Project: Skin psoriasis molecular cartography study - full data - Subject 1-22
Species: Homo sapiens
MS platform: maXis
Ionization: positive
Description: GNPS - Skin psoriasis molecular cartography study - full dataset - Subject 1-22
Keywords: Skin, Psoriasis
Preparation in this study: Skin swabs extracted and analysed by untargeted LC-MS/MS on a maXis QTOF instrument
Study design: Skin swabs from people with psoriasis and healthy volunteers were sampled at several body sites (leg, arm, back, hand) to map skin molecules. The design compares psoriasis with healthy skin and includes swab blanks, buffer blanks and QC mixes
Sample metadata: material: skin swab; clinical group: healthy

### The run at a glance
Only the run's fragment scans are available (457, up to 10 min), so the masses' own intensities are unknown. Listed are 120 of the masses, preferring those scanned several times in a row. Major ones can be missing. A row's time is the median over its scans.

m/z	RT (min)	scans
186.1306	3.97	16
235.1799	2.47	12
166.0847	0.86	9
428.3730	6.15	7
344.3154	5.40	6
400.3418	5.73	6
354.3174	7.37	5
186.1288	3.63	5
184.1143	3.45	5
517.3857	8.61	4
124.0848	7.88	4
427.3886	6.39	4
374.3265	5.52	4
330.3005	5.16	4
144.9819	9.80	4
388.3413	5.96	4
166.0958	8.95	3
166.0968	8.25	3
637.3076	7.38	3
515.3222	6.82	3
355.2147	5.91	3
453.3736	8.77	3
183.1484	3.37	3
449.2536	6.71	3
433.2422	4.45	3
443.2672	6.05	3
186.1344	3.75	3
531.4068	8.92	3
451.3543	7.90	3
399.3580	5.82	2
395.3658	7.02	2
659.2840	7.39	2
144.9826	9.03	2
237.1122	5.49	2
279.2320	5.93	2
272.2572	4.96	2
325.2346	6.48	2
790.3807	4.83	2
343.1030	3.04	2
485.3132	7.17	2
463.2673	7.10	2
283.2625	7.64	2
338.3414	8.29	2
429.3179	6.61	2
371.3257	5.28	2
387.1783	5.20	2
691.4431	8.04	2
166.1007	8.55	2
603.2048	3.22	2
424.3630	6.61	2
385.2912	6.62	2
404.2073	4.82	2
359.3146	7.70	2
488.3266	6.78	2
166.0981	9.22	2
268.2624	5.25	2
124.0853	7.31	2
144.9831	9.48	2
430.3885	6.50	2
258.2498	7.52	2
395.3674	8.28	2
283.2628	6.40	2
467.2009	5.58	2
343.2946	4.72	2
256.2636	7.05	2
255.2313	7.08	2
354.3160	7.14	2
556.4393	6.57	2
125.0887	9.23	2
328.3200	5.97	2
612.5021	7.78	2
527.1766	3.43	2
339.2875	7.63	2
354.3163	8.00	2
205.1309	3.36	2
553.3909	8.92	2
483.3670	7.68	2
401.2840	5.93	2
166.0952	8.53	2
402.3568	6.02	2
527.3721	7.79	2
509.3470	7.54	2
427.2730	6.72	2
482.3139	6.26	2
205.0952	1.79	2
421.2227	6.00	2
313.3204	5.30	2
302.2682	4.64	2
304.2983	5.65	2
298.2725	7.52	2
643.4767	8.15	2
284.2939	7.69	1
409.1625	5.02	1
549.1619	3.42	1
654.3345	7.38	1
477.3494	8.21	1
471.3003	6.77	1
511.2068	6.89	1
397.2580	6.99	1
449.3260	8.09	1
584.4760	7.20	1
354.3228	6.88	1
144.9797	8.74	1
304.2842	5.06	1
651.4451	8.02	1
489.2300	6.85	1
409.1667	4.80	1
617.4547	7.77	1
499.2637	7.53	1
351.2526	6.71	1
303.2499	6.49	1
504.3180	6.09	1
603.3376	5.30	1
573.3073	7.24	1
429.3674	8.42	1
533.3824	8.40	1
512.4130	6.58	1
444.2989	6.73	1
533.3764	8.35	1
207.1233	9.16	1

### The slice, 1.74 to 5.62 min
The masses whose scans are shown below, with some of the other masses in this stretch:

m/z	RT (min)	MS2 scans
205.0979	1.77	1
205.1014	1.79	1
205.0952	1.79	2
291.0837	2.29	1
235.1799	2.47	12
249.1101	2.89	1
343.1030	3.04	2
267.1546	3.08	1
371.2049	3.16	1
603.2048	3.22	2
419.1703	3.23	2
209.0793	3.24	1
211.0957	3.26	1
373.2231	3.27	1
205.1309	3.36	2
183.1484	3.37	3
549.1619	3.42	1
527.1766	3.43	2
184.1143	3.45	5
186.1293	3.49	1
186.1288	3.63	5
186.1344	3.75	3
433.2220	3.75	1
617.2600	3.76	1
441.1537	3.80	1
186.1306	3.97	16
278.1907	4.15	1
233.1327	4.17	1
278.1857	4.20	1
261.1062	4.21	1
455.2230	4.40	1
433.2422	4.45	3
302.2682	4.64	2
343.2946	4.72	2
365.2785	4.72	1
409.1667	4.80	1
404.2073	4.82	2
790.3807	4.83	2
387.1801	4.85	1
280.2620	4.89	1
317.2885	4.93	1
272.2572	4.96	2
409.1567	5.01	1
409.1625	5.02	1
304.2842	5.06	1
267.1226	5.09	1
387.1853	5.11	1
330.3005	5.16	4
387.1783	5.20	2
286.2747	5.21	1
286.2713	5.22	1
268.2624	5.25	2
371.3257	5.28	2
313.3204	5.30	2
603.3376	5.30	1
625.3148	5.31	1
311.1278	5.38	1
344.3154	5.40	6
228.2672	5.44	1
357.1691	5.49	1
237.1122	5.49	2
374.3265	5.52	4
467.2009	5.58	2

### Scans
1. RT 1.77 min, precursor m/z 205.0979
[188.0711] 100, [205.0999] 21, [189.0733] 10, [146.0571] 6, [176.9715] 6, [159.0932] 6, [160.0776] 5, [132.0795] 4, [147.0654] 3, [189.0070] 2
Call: Likely Tryptophan, NC(Cc1c[nH]c2ccccc12)C(=O)O (C11H12N2O2, [M+H]+). Confidence 0.79. Class: Indoles and derivatives. This scan alone may not settle the call.
Fragment ions:
- 188.0711 = C11H10NO2+ (NH3 lost)
- 132.0795 = C9H10N+ from *Cc1c[nH]c2ccccc12
Chance of each structure for C11H12N2O2 [M+H]+:
- Tryptophan, NC(Cc1c[nH]c2ccccc12)C(=O)O, p=79%
- something else, p=21%

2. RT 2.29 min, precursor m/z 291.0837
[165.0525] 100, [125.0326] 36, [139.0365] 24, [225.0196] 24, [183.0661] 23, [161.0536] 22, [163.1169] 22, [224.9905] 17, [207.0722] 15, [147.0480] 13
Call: Composition C15H15O6+; not identified further. This scan alone may not settle the call. Much of the strong signal is not assigned to this ion.

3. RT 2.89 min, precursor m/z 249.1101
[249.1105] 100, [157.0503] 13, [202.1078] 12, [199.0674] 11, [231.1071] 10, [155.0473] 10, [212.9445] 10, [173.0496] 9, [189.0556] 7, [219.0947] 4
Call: Best ion formula, uncertain: C14H17O4+. This scan alone may not settle the call.

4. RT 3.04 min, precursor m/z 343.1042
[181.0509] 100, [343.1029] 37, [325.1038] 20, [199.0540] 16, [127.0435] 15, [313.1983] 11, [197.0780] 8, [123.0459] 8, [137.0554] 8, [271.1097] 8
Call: Composition C15H19O9+; not identified further. This scan alone may not settle the call.

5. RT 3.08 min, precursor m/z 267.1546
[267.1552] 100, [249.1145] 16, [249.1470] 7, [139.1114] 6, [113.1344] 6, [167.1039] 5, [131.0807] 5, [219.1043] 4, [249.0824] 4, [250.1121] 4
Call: Best ion formula, uncertain: C13H24NaO4+. This scan alone may not settle the call.

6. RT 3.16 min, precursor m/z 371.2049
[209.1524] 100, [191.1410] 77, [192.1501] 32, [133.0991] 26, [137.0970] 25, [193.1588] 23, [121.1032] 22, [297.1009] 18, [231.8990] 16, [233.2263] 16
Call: Composition C19H31O7+; not identified further. Much of the strong signal is not assigned to this ion.

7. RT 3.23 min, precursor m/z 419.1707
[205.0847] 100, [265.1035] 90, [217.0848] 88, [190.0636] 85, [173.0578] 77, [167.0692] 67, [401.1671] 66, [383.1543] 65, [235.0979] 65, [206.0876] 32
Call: Tentatively syringaresinol, COc1cc(C2OCC3C(c4cc(OC)c(O)c(OC)c4)OCC23)cc(OC)c1O (C22H26O8, [M+H]+).

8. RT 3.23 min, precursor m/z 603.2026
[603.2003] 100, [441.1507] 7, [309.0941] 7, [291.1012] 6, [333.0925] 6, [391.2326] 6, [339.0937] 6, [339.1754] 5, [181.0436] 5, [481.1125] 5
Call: Best ion formula, uncertain: C28H36NaO13+. This scan alone may not settle the call. Confidence 0.86.
Fragment ions:
- 603.2003 = C28H36NaO13+ (precursor)
- 441.1507 = C22H26NaO8+ (C6H10O5 lost)
- 339.0937 = C12H19O11+
- 333.0925 = C15H18NaO7+
- 309.0941 = C13H18NaO7+
- 291.1012 = C19H15O3+

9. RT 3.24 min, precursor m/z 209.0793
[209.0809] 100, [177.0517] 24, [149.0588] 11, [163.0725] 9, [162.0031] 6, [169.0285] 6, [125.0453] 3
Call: Composition C11H13O4+; not identified further. This scan alone may not settle the call.

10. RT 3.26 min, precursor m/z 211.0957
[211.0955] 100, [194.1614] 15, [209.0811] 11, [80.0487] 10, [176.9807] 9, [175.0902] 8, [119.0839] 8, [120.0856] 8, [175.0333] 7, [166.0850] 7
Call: Best ion formula, uncertain: C9H16NaO4+. This scan alone may not settle the call.

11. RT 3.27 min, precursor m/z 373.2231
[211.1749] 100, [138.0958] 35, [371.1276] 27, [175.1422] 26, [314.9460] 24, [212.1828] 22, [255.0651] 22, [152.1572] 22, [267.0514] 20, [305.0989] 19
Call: Composition C19H33O7+; not identified further. This scan alone may not settle the call. Much of the strong signal is not assigned to this ion.

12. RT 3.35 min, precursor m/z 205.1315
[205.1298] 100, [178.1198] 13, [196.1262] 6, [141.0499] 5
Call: Best ion formula, uncertain: C10H18N2NaO+. This scan alone may not settle the call. Confidence 0.82.
Fragment ions:
- 205.1298 = C10H18N2NaO+ (precursor)
- 178.1198 = C9H17NNaO+ (HCN lost)

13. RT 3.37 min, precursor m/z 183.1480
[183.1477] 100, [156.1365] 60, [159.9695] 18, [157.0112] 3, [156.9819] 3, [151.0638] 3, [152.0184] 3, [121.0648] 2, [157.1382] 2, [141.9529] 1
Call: Composition C10H19N2O+; not identified further. This scan alone may not settle the call.

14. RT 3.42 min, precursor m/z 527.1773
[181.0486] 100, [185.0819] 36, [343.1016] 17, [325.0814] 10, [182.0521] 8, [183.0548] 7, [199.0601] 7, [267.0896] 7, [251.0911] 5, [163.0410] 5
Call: [M+H]+ of C24H30O13; a weak lead is COc1cc(C(=O)OCC2OC(Oc3cc(OC)c(OC)c(OC)c3)C(O)C(O)C2O)cc(OC)c1O or something close to it. Confidence 0.52. Class: Tannins.
Fragment ions:
- 343.1016 = C15H19O9+ (C9H12O4 lost)
- 251.0911 = C13H15O5+
- 199.0601 = C9H11O5+
- 185.0819 = C9H13O4+
- 181.0486 = C9H9O4+
Chance of each structure for C24H30O13 [M+H]+:
- COc1cc(C(=O)OCC2OC(Oc3cc(OC)c(OC)c(OC)c3)C(O)C(O)C2O)cc(OC)c1O, p=12%
- COc1cc(OC)c(OC2OC(COC(=O)c3cc(OC)c(O)c(OC)c3)C(O)C(O)C2O)c(OC)c1 (in silico), p=4%
- something else, p=84%

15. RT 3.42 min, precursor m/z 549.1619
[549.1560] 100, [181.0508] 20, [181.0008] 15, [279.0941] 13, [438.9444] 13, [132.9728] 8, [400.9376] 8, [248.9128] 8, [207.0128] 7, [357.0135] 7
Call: Appears at about the same time as scan 14, and together they fit one molecule, C24H30O13, as [M+H]+ there and [M+Na]+ here. That would make the ion C24H30NaO13+.

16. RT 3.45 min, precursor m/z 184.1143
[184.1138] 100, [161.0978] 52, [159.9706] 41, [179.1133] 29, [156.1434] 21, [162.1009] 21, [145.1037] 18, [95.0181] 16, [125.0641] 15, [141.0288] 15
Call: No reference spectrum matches. No confident formula.

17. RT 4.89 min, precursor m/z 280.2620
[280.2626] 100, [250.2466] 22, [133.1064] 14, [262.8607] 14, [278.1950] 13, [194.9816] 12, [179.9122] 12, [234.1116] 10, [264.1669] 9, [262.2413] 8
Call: Best ion formula, uncertain: C18H34NO+. This scan alone may not settle the call.

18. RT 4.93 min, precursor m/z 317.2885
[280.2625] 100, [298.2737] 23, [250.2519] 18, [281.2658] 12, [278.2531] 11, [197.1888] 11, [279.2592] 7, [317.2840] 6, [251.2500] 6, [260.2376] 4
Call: Best ion formula, uncertain: C18H38NO3+. The selected precursor is its M+1 isotope peak. Confidence 0.87.

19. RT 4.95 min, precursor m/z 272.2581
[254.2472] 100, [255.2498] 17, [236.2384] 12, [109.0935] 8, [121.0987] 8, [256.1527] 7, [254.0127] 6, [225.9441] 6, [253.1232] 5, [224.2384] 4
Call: C16H34NO2+; most likely C16H33NO2 as [M+H]+. No structure assigned. This scan alone may not settle the call. Confidence 0.92.
Fragment ions:
- 254.2472 = C16H32NO+ (H2O lost)
- 236.2384 = C16H30N+ (2 H2O lost)
- 224.2384 = C15H30N+ (CH4O2 lost)

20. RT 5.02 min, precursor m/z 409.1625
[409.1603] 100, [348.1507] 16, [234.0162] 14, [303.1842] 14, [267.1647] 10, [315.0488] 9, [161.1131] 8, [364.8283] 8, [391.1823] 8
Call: Best ion formula, uncertain: C22H26NaO6+. This scan alone may not settle the call.

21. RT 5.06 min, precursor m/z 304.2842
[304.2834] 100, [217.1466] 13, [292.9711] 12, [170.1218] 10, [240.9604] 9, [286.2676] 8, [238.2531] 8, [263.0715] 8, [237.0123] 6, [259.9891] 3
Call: Best ion formula, uncertain: C17H38NO3+. This scan alone may not settle the call.

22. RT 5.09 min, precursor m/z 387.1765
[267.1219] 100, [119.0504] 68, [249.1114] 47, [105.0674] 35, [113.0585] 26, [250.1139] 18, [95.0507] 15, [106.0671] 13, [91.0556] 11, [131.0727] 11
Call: Best ion formula, uncertain: C22H27O6+. This scan alone may not settle the call.

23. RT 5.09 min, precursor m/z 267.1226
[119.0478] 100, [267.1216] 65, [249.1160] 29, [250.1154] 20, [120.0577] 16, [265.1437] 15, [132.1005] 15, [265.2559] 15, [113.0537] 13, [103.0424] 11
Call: Composition C14H19O5+; not identified further. This scan alone may not settle the call.

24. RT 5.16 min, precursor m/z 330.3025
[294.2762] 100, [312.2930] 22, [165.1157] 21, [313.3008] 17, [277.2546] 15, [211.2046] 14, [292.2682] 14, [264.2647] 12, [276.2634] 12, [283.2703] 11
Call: Composition C19H40NO3+; not identified further. This scan alone may not settle the call. Much of the strong signal is not assigned to this ion.

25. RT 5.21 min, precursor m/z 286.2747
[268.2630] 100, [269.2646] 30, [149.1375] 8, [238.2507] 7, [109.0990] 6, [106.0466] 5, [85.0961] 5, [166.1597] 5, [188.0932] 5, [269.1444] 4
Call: C17H36NO2+; most likely C17H35NO2 as [M+H]+. No structure assigned. This scan alone may not settle the call. Confidence 0.90.
Fragment ions:
- 268.2630 = C17H34NO+ (H2O lost)

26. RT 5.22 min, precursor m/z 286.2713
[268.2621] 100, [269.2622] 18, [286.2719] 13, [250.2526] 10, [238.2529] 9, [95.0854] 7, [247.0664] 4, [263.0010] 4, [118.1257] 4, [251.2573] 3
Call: C17H36NO2+; most likely C17H35NO2 as [M+H]+. No structure assigned. This scan alone may not settle the call. Confidence 0.89.
Fragment ions:
- 286.2719 = C17H36NO2+ (precursor)
- 268.2621 = C17H34NO+ (H2O lost)
- 250.2526 = C17H32N+ (2 H2O lost)
- 238.2529 = C16H32N+ (CH4O2 lost)
- 95.0854 = C7H11+

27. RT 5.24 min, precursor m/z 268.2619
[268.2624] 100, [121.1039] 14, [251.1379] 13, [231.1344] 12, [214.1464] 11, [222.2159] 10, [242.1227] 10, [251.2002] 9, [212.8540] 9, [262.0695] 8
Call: Best ion formula, uncertain: C17H34NO+. This scan alone may not settle the call.

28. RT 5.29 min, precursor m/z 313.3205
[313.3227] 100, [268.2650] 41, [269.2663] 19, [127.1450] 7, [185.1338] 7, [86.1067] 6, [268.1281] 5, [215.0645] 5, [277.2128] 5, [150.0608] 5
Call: Composition C19H41N2O+; not identified further. This scan alone may not settle the call.

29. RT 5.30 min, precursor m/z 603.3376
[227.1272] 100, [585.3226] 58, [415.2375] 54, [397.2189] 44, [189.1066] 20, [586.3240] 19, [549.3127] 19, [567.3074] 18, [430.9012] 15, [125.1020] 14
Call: Best ion formula, uncertain: C30H51O12+. This scan alone may not settle the call.

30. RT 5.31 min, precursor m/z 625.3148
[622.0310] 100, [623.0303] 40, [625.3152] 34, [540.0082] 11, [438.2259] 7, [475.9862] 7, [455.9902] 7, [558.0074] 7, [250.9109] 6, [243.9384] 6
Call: Best ion formula, uncertain: C30H50NaO12+. This scan alone may not settle the call. Much of the strong signal is not assigned to this ion.

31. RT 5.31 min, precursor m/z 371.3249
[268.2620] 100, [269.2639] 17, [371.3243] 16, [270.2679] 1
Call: Best ion formula, uncertain: C21H43N2O3+. Confidence 0.77.
Fragment ions:
- 371.3243 = C21H43N2O3+ (precursor)
- 268.2620 = C17H34NO+ (C4H9NO2 lost)

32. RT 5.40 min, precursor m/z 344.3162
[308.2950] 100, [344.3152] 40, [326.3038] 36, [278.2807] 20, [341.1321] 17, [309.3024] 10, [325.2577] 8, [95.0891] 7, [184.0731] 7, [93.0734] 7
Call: C20H42NO3+; most likely C20H41NO3 as [M+H]+. No structure assigned. Confidence 0.84.
Fragment ions:
- 344.3152 = C20H42NO3+ (precursor)
- 326.3038 = C20H40NO2+ (H2O lost)
- 308.2950 = C20H38NO+ (2 H2O lost)

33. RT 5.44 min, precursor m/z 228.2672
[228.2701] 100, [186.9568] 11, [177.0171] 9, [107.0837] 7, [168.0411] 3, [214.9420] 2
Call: Composition C15H34N+; not identified further. This scan alone may not settle the call.

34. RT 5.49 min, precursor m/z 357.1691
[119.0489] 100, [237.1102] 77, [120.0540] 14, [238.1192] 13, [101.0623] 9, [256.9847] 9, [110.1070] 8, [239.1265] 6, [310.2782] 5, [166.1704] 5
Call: C21H25O5+; most likely C21H24O5 as [M+H]+. No structure assigned. Confidence 0.79.
Fragment ions:
- 239.1265 = C13H19O4+ (C8H6O lost)
- 238.1192 = C13H18O4+•
- 237.1102 = C13H17O4+ (C8H8O lost)
- 119.0489 = C8H7O+

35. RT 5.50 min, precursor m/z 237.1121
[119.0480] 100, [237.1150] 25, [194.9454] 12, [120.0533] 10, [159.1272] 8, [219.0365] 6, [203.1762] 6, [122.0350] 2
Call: Best ion formula, uncertain: C13H17O4+. Confidence 0.53.
Fragment ions:
- 119.0480 = C8H7O+ (C5H10O3 lost)

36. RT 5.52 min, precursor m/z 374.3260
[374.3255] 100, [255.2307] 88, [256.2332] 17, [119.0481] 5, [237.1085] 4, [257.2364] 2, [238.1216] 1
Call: [M]+ of C21H44NO4; a weak lead is bis(2-hydroxyethyl)-methyl-(2-tetradecanoyloxyethyl)azanium, CCCCCCCCCCCCCC(=O)OCC[N+](C)(CCO)CCO or something close to it. Confidence 0.57.
Fragment ions:
- 374.3255 = C21H44NO4+ (precursor)
- 255.2307 = C16H31O2+ (C5H13NO2 lost)
- 119.0481 = C8H7O+

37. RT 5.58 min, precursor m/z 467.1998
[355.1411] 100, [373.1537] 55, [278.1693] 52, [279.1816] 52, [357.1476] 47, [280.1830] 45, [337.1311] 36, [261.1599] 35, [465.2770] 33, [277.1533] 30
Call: Composition C25H33ClFO5+; not identified further. Confidence 1.00. Class: Steroids and steroid derivatives.
Fragment ions:
- 373.1537 = C22H26ClO3+ (C3H7FO2 lost)
- 357.1476 = C18H26ClO5+ (C7H7F lost)
- 278.1693 = C17H23FO2+•
- 261.1599 = C14H26ClO2+

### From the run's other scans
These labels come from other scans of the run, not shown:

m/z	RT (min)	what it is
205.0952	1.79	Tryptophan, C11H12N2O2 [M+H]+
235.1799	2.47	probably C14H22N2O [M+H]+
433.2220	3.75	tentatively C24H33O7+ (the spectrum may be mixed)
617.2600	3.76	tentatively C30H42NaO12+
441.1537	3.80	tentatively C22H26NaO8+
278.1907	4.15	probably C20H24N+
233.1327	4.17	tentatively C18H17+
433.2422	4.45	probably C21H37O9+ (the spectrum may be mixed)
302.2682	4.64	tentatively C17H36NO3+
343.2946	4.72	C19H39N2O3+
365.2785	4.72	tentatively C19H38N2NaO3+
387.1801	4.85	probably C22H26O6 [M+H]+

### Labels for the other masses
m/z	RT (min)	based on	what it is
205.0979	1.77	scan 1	likely Tryptophan, C11H12N2O2 [M+H]+
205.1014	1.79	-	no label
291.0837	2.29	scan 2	probably C15H15O6+ (the spectrum may be mixed)
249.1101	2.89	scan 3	tentatively C14H17O4+
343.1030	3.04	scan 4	probably C15H19O9+
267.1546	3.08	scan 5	tentatively C13H24NaO4+
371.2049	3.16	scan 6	probably C19H31O7+ (the spectrum may be mixed)
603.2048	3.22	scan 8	tentatively C28H36NaO13+
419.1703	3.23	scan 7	tentatively syringaresinol, C22H26O8 [M+H]+
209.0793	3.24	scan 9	probably C11H13O4+
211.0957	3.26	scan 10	tentatively C9H16NaO4+
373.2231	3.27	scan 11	probably C19H33O7+ (the spectrum may be mixed)
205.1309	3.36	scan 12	tentatively C10H18N2NaO+
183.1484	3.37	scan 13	probably C10H19N2O+
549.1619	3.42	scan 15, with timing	probably [M+Na]+ of the molecule that gives 527.1766 (C24H30O13)
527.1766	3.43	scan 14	tentatively COc1cc(C(=O)OCC2OC(Oc3cc(OC)c(OC)c(OC)c3)C(O)C(O)C2O)cc(OC)c1O or an isomer, C24H30O13 [M+H]+
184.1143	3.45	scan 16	no label
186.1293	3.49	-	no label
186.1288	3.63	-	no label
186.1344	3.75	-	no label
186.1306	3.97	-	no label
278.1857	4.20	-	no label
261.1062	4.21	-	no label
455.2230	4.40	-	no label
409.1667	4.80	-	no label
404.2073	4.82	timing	probably [M+NH4]+ of the molecule that gives 387.1801 (C22H26O6)
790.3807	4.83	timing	probably [2M+NH4]+ of the molecule that gives 387.1801 (C22H26O6)
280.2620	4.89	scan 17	tentatively C18H34NO+
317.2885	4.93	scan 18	perhaps an isotope peak of C18H38NO3+
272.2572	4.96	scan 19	probably C16H33NO2 [M+H]+
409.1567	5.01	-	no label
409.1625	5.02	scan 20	tentatively C22H26NaO6+
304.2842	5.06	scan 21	tentatively C17H38NO3+
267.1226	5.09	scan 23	probably C14H19O5+
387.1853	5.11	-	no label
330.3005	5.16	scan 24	probably C19H40NO3+ (the spectrum may be mixed)
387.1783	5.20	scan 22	tentatively C22H27O6+
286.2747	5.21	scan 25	probably C17H35NO2 [M+H]+
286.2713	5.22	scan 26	probably C17H35NO2 [M+H]+
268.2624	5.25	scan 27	tentatively C17H34NO+
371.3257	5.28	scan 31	tentatively C21H43N2O3+
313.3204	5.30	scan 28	probably C19H41N2O+
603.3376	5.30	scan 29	tentatively C30H51O12+
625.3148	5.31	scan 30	tentatively C30H50NaO12+ (the spectrum may be mixed)
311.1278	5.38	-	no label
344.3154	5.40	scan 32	probably C20H41NO3 [M+H]+
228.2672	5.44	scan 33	probably C15H34N+
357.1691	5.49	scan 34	probably C21H24O5 [M+H]+
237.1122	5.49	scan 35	tentatively C13H17O4+
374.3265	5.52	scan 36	tentatively bis(2-hydroxyethyl)-methyl-(2-tetradecanoyloxyethyl)azanium or an isomer, C21H44NO4 [M]+, usually a lab contaminant
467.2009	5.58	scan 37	C25H33ClFO5+

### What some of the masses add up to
- At 3.43 min, 2 masses probably come from one molecule, tentatively COc1cc(C(=O)OCC2OC(Oc3cc(OC)c(OC)c(OC)c3)C(O)C(O)C2O)cc(OC)c1O or an isomer (C24H30O13): 527.1766 [M+H]+ and 549.1619 [M+Na]+.
- At 4.85 min, 3 masses probably come from one molecule, C22H26O6: 387.1801 [M+H]+, 404.2073 [M+NH4]+ and 790.3807 [2M+NH4]+.